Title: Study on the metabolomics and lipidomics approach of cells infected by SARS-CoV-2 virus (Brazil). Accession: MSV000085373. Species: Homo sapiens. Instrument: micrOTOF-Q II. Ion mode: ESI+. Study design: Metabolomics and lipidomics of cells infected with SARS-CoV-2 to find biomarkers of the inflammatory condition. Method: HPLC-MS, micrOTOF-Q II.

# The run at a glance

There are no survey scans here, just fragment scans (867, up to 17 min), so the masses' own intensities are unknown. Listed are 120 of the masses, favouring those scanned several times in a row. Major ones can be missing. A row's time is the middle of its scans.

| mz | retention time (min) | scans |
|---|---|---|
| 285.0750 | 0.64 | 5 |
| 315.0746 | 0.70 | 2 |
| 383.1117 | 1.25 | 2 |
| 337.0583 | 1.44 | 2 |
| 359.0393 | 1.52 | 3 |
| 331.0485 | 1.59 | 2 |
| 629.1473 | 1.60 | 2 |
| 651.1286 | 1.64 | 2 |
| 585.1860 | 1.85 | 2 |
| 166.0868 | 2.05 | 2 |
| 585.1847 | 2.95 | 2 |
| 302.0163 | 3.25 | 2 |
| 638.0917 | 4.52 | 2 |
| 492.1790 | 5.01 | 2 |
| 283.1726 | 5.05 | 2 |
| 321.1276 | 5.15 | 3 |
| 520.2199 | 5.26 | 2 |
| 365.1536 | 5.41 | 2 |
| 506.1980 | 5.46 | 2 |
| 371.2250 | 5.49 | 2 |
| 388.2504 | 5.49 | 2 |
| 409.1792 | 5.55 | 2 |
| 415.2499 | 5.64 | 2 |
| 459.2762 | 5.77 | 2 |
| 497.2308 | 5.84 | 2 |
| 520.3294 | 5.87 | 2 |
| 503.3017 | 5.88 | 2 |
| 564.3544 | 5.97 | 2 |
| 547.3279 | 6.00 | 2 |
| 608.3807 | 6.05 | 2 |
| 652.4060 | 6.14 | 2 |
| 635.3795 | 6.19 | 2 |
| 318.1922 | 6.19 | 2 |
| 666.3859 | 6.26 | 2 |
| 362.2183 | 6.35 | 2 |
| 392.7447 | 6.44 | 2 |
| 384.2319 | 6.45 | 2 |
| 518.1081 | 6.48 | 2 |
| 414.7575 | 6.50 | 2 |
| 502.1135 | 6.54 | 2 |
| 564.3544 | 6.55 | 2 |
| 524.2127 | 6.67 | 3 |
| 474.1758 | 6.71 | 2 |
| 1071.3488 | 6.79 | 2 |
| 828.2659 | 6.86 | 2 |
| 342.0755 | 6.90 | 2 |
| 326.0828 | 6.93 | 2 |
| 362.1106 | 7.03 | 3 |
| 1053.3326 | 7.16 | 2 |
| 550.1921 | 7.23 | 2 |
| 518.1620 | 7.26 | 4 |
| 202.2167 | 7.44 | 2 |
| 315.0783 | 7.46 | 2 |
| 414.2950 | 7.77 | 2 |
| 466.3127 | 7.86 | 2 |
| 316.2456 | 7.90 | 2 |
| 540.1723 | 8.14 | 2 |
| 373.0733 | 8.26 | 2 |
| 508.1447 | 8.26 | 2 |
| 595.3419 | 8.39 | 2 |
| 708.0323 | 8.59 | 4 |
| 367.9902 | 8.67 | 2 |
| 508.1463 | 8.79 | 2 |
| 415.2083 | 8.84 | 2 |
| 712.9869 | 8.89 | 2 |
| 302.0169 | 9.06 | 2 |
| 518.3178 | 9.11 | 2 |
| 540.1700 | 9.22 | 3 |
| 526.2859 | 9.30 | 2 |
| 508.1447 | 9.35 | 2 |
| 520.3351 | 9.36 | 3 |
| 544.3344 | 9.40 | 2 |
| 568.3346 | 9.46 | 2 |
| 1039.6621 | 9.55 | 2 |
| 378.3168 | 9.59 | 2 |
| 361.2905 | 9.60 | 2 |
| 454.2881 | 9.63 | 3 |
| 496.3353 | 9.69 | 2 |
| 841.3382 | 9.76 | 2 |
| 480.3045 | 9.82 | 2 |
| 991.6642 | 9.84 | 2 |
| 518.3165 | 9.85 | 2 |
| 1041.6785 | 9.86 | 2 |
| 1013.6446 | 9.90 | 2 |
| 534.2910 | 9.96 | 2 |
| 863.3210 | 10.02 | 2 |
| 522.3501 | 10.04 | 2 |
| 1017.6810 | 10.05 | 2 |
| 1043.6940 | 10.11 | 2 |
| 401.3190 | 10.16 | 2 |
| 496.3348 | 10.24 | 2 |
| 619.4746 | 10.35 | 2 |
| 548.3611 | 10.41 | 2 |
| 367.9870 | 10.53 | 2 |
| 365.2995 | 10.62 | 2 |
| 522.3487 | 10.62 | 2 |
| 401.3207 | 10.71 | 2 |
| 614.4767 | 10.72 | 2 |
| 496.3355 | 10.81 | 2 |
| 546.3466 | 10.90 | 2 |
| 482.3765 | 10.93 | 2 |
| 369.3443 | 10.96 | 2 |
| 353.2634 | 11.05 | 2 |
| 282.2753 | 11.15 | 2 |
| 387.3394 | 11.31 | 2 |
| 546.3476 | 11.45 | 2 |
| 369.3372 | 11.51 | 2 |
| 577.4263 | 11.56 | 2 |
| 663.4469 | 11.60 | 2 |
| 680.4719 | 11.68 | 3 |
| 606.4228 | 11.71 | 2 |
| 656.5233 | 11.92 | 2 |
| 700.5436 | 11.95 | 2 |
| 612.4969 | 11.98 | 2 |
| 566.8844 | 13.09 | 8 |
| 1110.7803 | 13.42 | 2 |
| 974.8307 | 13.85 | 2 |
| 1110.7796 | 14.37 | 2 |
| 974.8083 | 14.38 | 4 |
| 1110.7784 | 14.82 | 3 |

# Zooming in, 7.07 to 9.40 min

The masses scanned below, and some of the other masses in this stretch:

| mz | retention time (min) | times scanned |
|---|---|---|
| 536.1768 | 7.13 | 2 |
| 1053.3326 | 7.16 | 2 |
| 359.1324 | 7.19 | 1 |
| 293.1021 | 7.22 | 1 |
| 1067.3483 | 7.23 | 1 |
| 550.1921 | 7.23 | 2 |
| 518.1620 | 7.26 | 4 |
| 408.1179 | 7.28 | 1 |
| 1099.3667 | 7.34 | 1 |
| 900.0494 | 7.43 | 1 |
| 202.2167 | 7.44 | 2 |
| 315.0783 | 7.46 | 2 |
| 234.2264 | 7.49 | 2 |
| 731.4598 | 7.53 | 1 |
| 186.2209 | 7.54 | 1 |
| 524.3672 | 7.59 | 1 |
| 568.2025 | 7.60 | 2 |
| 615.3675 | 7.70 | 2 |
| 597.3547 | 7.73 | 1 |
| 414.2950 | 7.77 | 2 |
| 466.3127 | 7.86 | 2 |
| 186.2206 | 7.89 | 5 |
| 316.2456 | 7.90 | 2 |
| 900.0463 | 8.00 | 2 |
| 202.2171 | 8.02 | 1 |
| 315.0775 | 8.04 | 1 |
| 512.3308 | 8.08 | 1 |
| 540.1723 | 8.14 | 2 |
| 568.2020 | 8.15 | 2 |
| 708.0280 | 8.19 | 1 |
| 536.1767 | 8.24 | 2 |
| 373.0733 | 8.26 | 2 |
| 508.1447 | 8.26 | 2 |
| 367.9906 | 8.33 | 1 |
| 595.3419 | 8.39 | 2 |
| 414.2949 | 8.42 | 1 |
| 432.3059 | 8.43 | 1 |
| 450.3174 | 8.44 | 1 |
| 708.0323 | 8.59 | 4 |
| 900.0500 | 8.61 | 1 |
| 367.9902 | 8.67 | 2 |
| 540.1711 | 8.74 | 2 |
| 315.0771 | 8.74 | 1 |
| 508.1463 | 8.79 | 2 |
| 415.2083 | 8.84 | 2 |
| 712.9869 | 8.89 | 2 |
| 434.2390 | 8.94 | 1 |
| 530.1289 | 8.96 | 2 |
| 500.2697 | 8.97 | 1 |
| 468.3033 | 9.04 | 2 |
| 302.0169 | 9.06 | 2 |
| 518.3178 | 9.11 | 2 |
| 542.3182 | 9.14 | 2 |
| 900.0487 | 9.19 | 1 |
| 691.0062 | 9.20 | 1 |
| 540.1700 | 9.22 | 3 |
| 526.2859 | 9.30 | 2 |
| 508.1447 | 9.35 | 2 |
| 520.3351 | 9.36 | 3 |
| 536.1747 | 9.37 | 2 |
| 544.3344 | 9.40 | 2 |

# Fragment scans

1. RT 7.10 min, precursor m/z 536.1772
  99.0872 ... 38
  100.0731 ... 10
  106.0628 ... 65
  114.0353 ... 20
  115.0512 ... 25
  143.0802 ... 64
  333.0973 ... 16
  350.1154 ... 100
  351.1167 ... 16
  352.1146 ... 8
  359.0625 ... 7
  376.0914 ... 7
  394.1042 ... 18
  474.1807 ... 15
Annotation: Best ion formula, uncertain: C23H30N5O8S+. Confidence 0.65.
Structure candidates for C23H29N5O8S [M+H]+, most likely first:
- CCN1CCN(C(=O)NC(C(=O)NC(C(=O)O)C2NC(C(=O)O)C(C)(C)S2)c2ccccc2)C(=O)C1=O, p=0.35
- CCN(CCNC(=O)NC(C(=O)NC1C(=O)N2C1SC(C)(C)C2C(=O)O)c1ccccc1)C(=O)C(=O)O, p=0.15
- something else, p=0.50
Peaks:
- 474.1807 C22H28N5O5S+ (loss of CH2O3)
- 350.1154 C16H20N3O4S+
- 143.0802 C6H11N2O2+

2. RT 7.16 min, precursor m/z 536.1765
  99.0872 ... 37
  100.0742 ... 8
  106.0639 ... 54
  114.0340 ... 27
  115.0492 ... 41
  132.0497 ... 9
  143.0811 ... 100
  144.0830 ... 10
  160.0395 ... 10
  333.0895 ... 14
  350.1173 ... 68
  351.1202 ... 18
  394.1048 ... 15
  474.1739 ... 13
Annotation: Best ion formula, uncertain: C23H30N5O8S+. Confidence 0.65.
Structure candidates for C23H29N5O8S [M+H]+, most likely first:
- CCN1CCN(C(=O)NC(C(=O)NC(C(=O)O)C2NC(C(=O)O)C(C)(C)S2)c2ccccc2)C(=O)C1=O, p=0.35
- CCN(CCNC(=O)NC(C(=O)NC1C(=O)N2C1SC(C)(C)C2C(=O)O)c1ccccc1)C(=O)C(=O)O, p=0.15
- something else, p=0.50
Peaks:
- 394.1048 C17H20N3O6S+
- 333.0895 C16H17N2O4S+
- 160.0395 C9H6NO2+
- 143.0811 C6H11N2O2+
- 115.0492 C4H7N2O2+
- 106.0639 C7H8N+

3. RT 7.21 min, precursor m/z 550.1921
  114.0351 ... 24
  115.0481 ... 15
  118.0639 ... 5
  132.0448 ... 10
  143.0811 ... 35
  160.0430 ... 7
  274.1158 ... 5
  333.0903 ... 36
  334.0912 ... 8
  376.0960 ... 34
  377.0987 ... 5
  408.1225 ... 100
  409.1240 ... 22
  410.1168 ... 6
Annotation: Likely formula C24H31N5O8S ([M+H]+, ion C24H32N5O8S+). Confidence 0.97.
Structure candidates for C24H31N5O8S [M+H]+, most likely first:
- CCN1CCN(C(=O)NC(C(=O)NC(C(=O)OC)C2NC(C(=O)O)C(C)(C)S2)c2ccccc2)C(=O)C1=O, p=0.18
- something else, p=0.82
Peaks:
- 410.1168 C21H20N3O4S+
- 160.0430 C6H10NO2S+
- 143.0811 C6H11N2O2+
- 132.0448 C8H6NO+
- 118.0639 C8H8N+

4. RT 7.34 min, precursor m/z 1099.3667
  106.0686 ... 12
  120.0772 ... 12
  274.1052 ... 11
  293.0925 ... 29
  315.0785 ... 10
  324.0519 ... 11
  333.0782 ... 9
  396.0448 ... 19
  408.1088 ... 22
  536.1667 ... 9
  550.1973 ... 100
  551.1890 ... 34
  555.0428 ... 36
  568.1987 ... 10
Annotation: No formula scored well. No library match.

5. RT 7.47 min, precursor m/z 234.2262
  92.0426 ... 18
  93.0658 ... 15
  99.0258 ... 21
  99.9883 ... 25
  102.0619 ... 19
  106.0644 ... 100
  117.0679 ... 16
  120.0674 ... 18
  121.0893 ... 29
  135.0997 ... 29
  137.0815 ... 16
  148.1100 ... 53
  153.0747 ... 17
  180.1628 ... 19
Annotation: No formula scored well. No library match.

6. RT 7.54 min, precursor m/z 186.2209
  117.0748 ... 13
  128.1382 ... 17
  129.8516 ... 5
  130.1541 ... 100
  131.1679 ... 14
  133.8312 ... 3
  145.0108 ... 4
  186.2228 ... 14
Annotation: Composition C12H28N+; not identified further. This scan alone may not settle the call. Much of the strong signal is not assigned to this ion.

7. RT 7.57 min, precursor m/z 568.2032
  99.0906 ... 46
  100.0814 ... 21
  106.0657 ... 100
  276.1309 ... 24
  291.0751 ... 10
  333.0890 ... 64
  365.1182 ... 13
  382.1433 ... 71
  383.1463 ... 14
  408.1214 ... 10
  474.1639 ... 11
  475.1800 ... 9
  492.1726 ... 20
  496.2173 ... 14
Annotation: Low-mass fragments fit 106.0657 C7H8N+, 99.0906 C5H11N2+. No formula scored well. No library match.

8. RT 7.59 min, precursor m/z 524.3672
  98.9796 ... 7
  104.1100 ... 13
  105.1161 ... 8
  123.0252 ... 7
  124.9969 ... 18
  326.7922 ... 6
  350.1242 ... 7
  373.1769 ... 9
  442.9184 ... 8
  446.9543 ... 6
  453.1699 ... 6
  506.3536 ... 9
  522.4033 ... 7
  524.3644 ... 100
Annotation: Best ion formula, uncertain: C26H55NO7P+.

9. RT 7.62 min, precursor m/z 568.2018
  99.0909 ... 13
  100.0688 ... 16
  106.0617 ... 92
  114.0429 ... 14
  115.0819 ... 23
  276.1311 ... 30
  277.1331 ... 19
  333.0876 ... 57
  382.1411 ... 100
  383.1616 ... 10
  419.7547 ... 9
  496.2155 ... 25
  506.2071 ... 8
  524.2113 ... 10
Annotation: Neutral losses: CO2 to 524.2113. Low-mass fragments fit 99.0909 C5H11N2+. No formula scored well. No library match.

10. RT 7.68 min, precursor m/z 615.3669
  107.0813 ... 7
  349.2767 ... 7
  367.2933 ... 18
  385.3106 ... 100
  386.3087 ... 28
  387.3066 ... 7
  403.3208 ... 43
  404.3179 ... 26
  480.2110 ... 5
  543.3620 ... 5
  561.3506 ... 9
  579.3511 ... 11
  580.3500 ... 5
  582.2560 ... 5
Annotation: Likely formula C32H54O11 ([M+H]+, ion C32H55O11+). This scan alone may not settle the call. Confidence 0.87.
Peaks:
- 579.3511 C32H51O9+ (loss of 2 H2O)
- 403.3208 C26H43O3+
- 387.3066 C22H43O5+
- 385.3106 C26H41O2+

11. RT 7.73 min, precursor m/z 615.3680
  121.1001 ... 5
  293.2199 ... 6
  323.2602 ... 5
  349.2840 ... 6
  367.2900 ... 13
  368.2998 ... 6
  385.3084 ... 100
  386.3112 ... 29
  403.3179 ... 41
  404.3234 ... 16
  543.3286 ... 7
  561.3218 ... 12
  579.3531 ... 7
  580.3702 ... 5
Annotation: Likely formula C32H54O11 ([M+H]+, ion C32H55O11+). Confidence 0.92.
Peaks:
- 579.3531 C32H51O9+ (loss of 2 H2O)
- 561.3218 C28H49O11+ (loss of C4H6)
- 543.3286 C32H47O7+
- 403.3179 C26H43O3+
- 385.3084 C26H41O2+
- 121.1001 C9H13+

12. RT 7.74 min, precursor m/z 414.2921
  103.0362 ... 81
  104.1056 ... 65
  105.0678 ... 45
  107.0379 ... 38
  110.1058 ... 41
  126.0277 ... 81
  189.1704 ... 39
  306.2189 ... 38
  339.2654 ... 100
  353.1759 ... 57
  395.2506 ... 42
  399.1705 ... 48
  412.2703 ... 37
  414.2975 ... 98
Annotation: Low-mass fragments fit 104.1056 C5H14NO+. Possible markers: 104.1056 (choline). No formula scored well. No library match.

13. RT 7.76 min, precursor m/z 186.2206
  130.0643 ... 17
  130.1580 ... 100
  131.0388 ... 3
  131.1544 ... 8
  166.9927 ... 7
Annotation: Composition C12H28N+; not identified further. Confidence 1.00. Class: Organonitrogen compounds.
Peaks:
- 130.1580 C8H20N+ (loss of C4H8)

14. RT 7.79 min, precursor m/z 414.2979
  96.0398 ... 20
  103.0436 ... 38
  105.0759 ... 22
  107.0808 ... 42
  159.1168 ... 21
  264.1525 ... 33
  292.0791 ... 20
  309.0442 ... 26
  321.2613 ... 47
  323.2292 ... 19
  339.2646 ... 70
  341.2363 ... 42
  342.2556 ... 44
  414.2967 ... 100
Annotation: Best ion formula, uncertain: C26H40NO3+. Much of the strong signal is not assigned to this ion.

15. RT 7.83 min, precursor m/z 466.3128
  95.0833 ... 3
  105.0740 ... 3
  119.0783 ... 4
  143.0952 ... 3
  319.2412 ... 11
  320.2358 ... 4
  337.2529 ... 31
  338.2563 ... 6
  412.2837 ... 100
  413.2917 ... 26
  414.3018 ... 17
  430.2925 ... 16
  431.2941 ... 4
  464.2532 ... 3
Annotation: [M+H]+ of C26H43NO6; best candidate, uncertain: glycocholic acid, CC(CCC(=O)NCC(=O)O)C1CCC2C3C(O)CC4CC(O)CCC4(C)C3CC(O)C12C. Confidence 0.55.
Structure candidates for C26H43NO6 [M+H]+, most likely first:
- glycocholic acid, CC(CCC(=O)NCC(=O)O)C1CCC2C3C(O)CC4CC(O)CCC4(C)C3CC(O)C12C, p=0.55
- CC(CCC(=O)NCC(=O)O)C1CCC2C3(O)CCC4CC(O)CCC4(C)C3CC(O)C12C, p=0.12
- something else, p=0.33
Peaks:
- 430.2925 C26H40NO4+ (loss of 2 H2O)
- 413.2917 C26H39NO3+•
- 412.2837 C26H38NO3+ (loss of 3 H2O)
- 337.2529 C24H33O+
- 320.2358 C23H30N+
- 319.2412 C24H31+

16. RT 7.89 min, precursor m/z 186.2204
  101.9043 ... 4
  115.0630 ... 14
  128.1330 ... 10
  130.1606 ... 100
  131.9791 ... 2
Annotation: Composition C12H28N+; not identified further. Much of the strong signal is not assigned to this ion.

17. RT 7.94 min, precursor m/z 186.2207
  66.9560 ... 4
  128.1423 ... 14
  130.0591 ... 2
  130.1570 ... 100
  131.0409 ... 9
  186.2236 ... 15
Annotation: Composition C12H28N+; not identified further. This scan alone may not settle the call. Much of the strong signal is not assigned to this ion.

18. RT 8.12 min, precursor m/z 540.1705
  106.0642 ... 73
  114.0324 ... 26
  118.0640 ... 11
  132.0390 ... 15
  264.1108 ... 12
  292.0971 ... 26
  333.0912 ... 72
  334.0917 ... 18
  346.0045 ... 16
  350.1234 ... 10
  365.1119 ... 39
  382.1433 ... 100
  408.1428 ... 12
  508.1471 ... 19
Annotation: Neutral losses: CH4O to 508.1471. Low-mass fragments fit 106.0642 C7H8N+. No formula scored well. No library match.

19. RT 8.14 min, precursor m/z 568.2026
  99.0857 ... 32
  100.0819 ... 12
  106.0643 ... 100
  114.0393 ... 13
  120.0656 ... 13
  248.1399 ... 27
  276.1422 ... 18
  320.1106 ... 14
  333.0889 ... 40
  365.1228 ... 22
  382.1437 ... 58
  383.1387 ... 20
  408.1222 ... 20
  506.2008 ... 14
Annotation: Neutral losses: C8H13NO5 to 365.1228. Low-mass fragments fit 120.0656 C4H10NO3+, 106.0643 C7H8N+. No formula scored well. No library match.

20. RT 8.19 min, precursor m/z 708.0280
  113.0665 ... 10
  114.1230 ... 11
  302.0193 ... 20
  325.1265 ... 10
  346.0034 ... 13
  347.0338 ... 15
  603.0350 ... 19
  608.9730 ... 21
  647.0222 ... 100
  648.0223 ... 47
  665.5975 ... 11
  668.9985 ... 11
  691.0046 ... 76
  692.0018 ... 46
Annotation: Neutral losses: NH3 to 691.0046. No formula scored well. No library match.

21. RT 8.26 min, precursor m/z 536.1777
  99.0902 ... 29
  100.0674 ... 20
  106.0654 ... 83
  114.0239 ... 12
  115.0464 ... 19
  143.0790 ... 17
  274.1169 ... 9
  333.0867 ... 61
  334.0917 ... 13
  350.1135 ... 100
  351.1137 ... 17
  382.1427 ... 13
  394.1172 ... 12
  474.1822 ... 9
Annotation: Low-mass fragments fit 106.0654 C7H8N+, 99.0902 C5H11N2+. No formula scored well. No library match.

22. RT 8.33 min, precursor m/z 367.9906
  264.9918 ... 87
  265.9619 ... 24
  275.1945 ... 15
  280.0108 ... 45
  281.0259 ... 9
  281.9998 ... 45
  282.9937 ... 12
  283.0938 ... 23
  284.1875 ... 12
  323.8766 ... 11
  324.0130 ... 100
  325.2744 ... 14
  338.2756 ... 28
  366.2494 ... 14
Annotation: Best ion formula, uncertain: C12H16ClNO4PS2+.

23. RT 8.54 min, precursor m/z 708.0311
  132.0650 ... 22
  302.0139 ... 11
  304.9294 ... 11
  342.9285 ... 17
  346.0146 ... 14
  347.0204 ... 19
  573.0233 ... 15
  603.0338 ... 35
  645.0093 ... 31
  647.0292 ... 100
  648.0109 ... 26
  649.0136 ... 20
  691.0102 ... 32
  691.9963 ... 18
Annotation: Neutral losses: NH3 to 691.0102, C2H4O2 to 648.0109. Low-mass fragments fit 132.0650 C5H10NO3+. No formula scored well. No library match.

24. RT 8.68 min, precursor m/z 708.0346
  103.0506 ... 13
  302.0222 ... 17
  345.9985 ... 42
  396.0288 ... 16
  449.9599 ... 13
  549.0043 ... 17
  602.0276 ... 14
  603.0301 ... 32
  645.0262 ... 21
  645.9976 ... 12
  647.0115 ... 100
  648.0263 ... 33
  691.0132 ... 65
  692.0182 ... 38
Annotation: Neutral losses: NH3 to 691.0132. No formula scored well. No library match.

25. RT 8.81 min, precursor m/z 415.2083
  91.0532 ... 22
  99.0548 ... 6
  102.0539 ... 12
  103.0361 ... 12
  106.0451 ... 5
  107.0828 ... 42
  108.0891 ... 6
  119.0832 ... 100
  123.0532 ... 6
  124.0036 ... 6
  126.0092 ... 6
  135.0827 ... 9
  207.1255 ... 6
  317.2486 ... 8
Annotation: Likely formula C24H30O6 ([M+H]+, ion C24H31O6+). Much of the strong signal is not assigned to this ion.

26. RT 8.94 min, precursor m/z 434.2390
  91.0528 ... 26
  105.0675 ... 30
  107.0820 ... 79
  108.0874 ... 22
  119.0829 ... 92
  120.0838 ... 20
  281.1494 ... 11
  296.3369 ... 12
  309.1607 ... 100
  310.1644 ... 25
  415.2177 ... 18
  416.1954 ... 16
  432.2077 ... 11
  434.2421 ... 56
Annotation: No formula scored well. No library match.

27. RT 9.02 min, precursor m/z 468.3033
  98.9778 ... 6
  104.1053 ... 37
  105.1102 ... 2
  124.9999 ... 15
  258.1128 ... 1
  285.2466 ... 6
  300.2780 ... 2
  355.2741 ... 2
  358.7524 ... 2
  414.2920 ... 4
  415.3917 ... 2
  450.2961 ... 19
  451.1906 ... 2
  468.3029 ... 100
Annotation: Composition C22H47NO7P+; not identified further. Confidence 0.98. Class: Glycerophospholipids. This scan alone may not settle the call.
Peaks:
- 468.3029 C22H47NO7P+ precursor
- 450.2961 C22H45NO6P+ (loss of H2O)
- 124.9999 C2H6O4P+
- 104.1053 C5H14NO+

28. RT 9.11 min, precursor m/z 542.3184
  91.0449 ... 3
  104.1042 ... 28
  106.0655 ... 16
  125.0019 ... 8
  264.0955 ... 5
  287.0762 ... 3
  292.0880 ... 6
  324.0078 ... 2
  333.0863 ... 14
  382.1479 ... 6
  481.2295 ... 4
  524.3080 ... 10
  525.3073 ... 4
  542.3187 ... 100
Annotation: Best ion formula, uncertain: C26H50NNaO7P+.

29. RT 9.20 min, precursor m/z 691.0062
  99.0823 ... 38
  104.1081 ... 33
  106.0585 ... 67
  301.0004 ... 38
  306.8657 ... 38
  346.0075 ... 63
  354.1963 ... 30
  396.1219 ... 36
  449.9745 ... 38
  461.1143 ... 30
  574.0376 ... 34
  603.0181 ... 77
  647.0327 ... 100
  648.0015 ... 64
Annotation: Possibly a dimer of the ion at 346.0075. Neutral losses: HNCO to 648.0015. No formula scored well. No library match.

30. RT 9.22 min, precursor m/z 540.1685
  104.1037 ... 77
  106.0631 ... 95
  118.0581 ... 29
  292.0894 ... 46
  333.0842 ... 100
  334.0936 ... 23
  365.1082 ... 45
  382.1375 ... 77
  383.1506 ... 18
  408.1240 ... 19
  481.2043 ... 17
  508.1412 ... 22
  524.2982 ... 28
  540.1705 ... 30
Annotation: Neutral losses: CH4O to 508.1412. No formula scored well. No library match.

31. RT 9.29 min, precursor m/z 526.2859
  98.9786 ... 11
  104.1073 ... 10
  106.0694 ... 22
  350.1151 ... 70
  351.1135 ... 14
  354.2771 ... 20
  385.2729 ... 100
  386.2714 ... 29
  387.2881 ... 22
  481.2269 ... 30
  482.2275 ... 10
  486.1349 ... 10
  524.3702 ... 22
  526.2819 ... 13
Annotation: [M+H]+ of LPE 22:6, C27H44NO7P (rule-based lipid annotation).
Peaks:
- 387.2881 C25H39O3+
- 385.2729 C25H37O3+

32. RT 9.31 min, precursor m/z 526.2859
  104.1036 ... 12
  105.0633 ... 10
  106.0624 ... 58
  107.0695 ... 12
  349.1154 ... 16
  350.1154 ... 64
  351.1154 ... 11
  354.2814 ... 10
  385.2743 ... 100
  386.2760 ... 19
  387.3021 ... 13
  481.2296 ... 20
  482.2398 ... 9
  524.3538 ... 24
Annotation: Fragments are those of a lysophosphatidylethanolamine. Mass fits LPE 22:6, C27H44NO7P, as [M+H]+.
Peaks:
- 481.2296 C25H38O7P+ (loss of C2H7N)
- 385.2743 C25H37O3+
- 107.0695 C4H11O3+

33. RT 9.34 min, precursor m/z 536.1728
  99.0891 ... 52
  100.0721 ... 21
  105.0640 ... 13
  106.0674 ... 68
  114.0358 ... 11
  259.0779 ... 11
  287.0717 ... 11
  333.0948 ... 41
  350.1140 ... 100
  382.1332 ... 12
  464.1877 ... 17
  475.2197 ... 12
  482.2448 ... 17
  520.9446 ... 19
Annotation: Neutral losses: C8H13NO5 to 333.0948. No formula scored well. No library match.

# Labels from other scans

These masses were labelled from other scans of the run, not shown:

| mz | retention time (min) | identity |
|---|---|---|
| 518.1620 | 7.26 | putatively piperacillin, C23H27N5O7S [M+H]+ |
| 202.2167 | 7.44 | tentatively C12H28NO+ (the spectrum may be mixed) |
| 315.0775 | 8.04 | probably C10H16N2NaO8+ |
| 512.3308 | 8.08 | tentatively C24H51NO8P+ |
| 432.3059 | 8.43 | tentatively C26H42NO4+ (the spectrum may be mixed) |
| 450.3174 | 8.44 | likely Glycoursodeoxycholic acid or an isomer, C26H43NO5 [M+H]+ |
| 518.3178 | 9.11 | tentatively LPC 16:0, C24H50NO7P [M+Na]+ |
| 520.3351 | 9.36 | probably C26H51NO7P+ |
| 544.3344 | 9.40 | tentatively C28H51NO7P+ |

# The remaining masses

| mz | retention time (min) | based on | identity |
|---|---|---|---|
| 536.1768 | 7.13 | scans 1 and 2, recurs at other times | tentatively C23H30N5O8S+ (perhaps background, or a peak's tail) |
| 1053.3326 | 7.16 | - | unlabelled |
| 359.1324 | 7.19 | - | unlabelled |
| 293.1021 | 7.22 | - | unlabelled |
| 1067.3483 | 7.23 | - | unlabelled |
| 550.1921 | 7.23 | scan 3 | probably C24H31N5O8S [M+H]+ |
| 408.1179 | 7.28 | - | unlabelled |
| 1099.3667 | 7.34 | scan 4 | unlabelled |
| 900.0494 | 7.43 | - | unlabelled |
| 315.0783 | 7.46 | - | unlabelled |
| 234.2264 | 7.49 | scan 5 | unlabelled |
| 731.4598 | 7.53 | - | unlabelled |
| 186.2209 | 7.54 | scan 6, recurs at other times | probably C12H28N+ (the spectrum may be mixed) (perhaps background, or a peak's tail) |
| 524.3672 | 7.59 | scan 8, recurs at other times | tentatively C26H55NO7P+ (perhaps background, or a peak's tail) |
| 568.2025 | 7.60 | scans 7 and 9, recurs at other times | unlabelled (perhaps background, or a peak's tail) |
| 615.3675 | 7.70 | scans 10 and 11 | probably C32H54O11 [M+H]+ |
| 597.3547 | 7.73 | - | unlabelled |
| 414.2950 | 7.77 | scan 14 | tentatively C26H40NO3+ (the spectrum may be mixed) |
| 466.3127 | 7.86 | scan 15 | tentatively glycocholic acid, C26H43NO6 [M+H]+ |
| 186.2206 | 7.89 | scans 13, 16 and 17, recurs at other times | C12H28N+ (perhaps background, or a peak's tail) |
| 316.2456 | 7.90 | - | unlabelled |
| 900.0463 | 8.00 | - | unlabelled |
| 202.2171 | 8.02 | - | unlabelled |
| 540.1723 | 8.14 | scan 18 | unlabelled |
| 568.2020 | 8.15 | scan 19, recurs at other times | unlabelled (perhaps background, or a peak's tail) |
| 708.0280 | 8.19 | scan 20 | unlabelled |
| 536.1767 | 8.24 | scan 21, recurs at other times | unlabelled (perhaps background, or a peak's tail) |
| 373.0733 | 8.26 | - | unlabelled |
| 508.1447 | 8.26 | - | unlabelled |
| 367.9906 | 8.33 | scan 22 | tentatively C12H16ClNO4PS2+ |
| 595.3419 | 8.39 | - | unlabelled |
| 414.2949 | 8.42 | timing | probably [M+H-2H2O]+ of the molecule that gives 450.3174 (likely Glycoursodeoxycholic acid or an isomer) |
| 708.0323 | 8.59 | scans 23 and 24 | unlabelled |
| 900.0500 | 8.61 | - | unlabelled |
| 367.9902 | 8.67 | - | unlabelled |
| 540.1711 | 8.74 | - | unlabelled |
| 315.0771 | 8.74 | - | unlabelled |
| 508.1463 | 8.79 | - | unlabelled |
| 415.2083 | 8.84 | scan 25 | probably C24H30O6 [M+H]+ (the spectrum may be mixed) |
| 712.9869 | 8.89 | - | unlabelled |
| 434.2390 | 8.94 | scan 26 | unlabelled |
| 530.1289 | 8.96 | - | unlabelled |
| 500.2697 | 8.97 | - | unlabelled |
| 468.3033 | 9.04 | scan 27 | probably C22H47NO7P+ |
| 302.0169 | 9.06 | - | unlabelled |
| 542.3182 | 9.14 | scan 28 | tentatively C26H50NNaO7P+ |
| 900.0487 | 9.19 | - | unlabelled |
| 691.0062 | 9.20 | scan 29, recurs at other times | unlabelled (perhaps background, or a peak's tail) |
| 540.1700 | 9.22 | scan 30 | unlabelled |
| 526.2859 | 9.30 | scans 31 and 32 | LPE 22:6, C27H44NO7P [M+H]+ |
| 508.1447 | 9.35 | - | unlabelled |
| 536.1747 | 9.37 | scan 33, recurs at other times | unlabelled (perhaps background, or a peak's tail) |

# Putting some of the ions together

- At 8.44 min, 2 masses probably come from one molecule, likely Glycoursodeoxycholic acid or an isomer (C26H43NO5): 450.3174 [M+H]+ and 414.2949 [M+H-2H2O]+.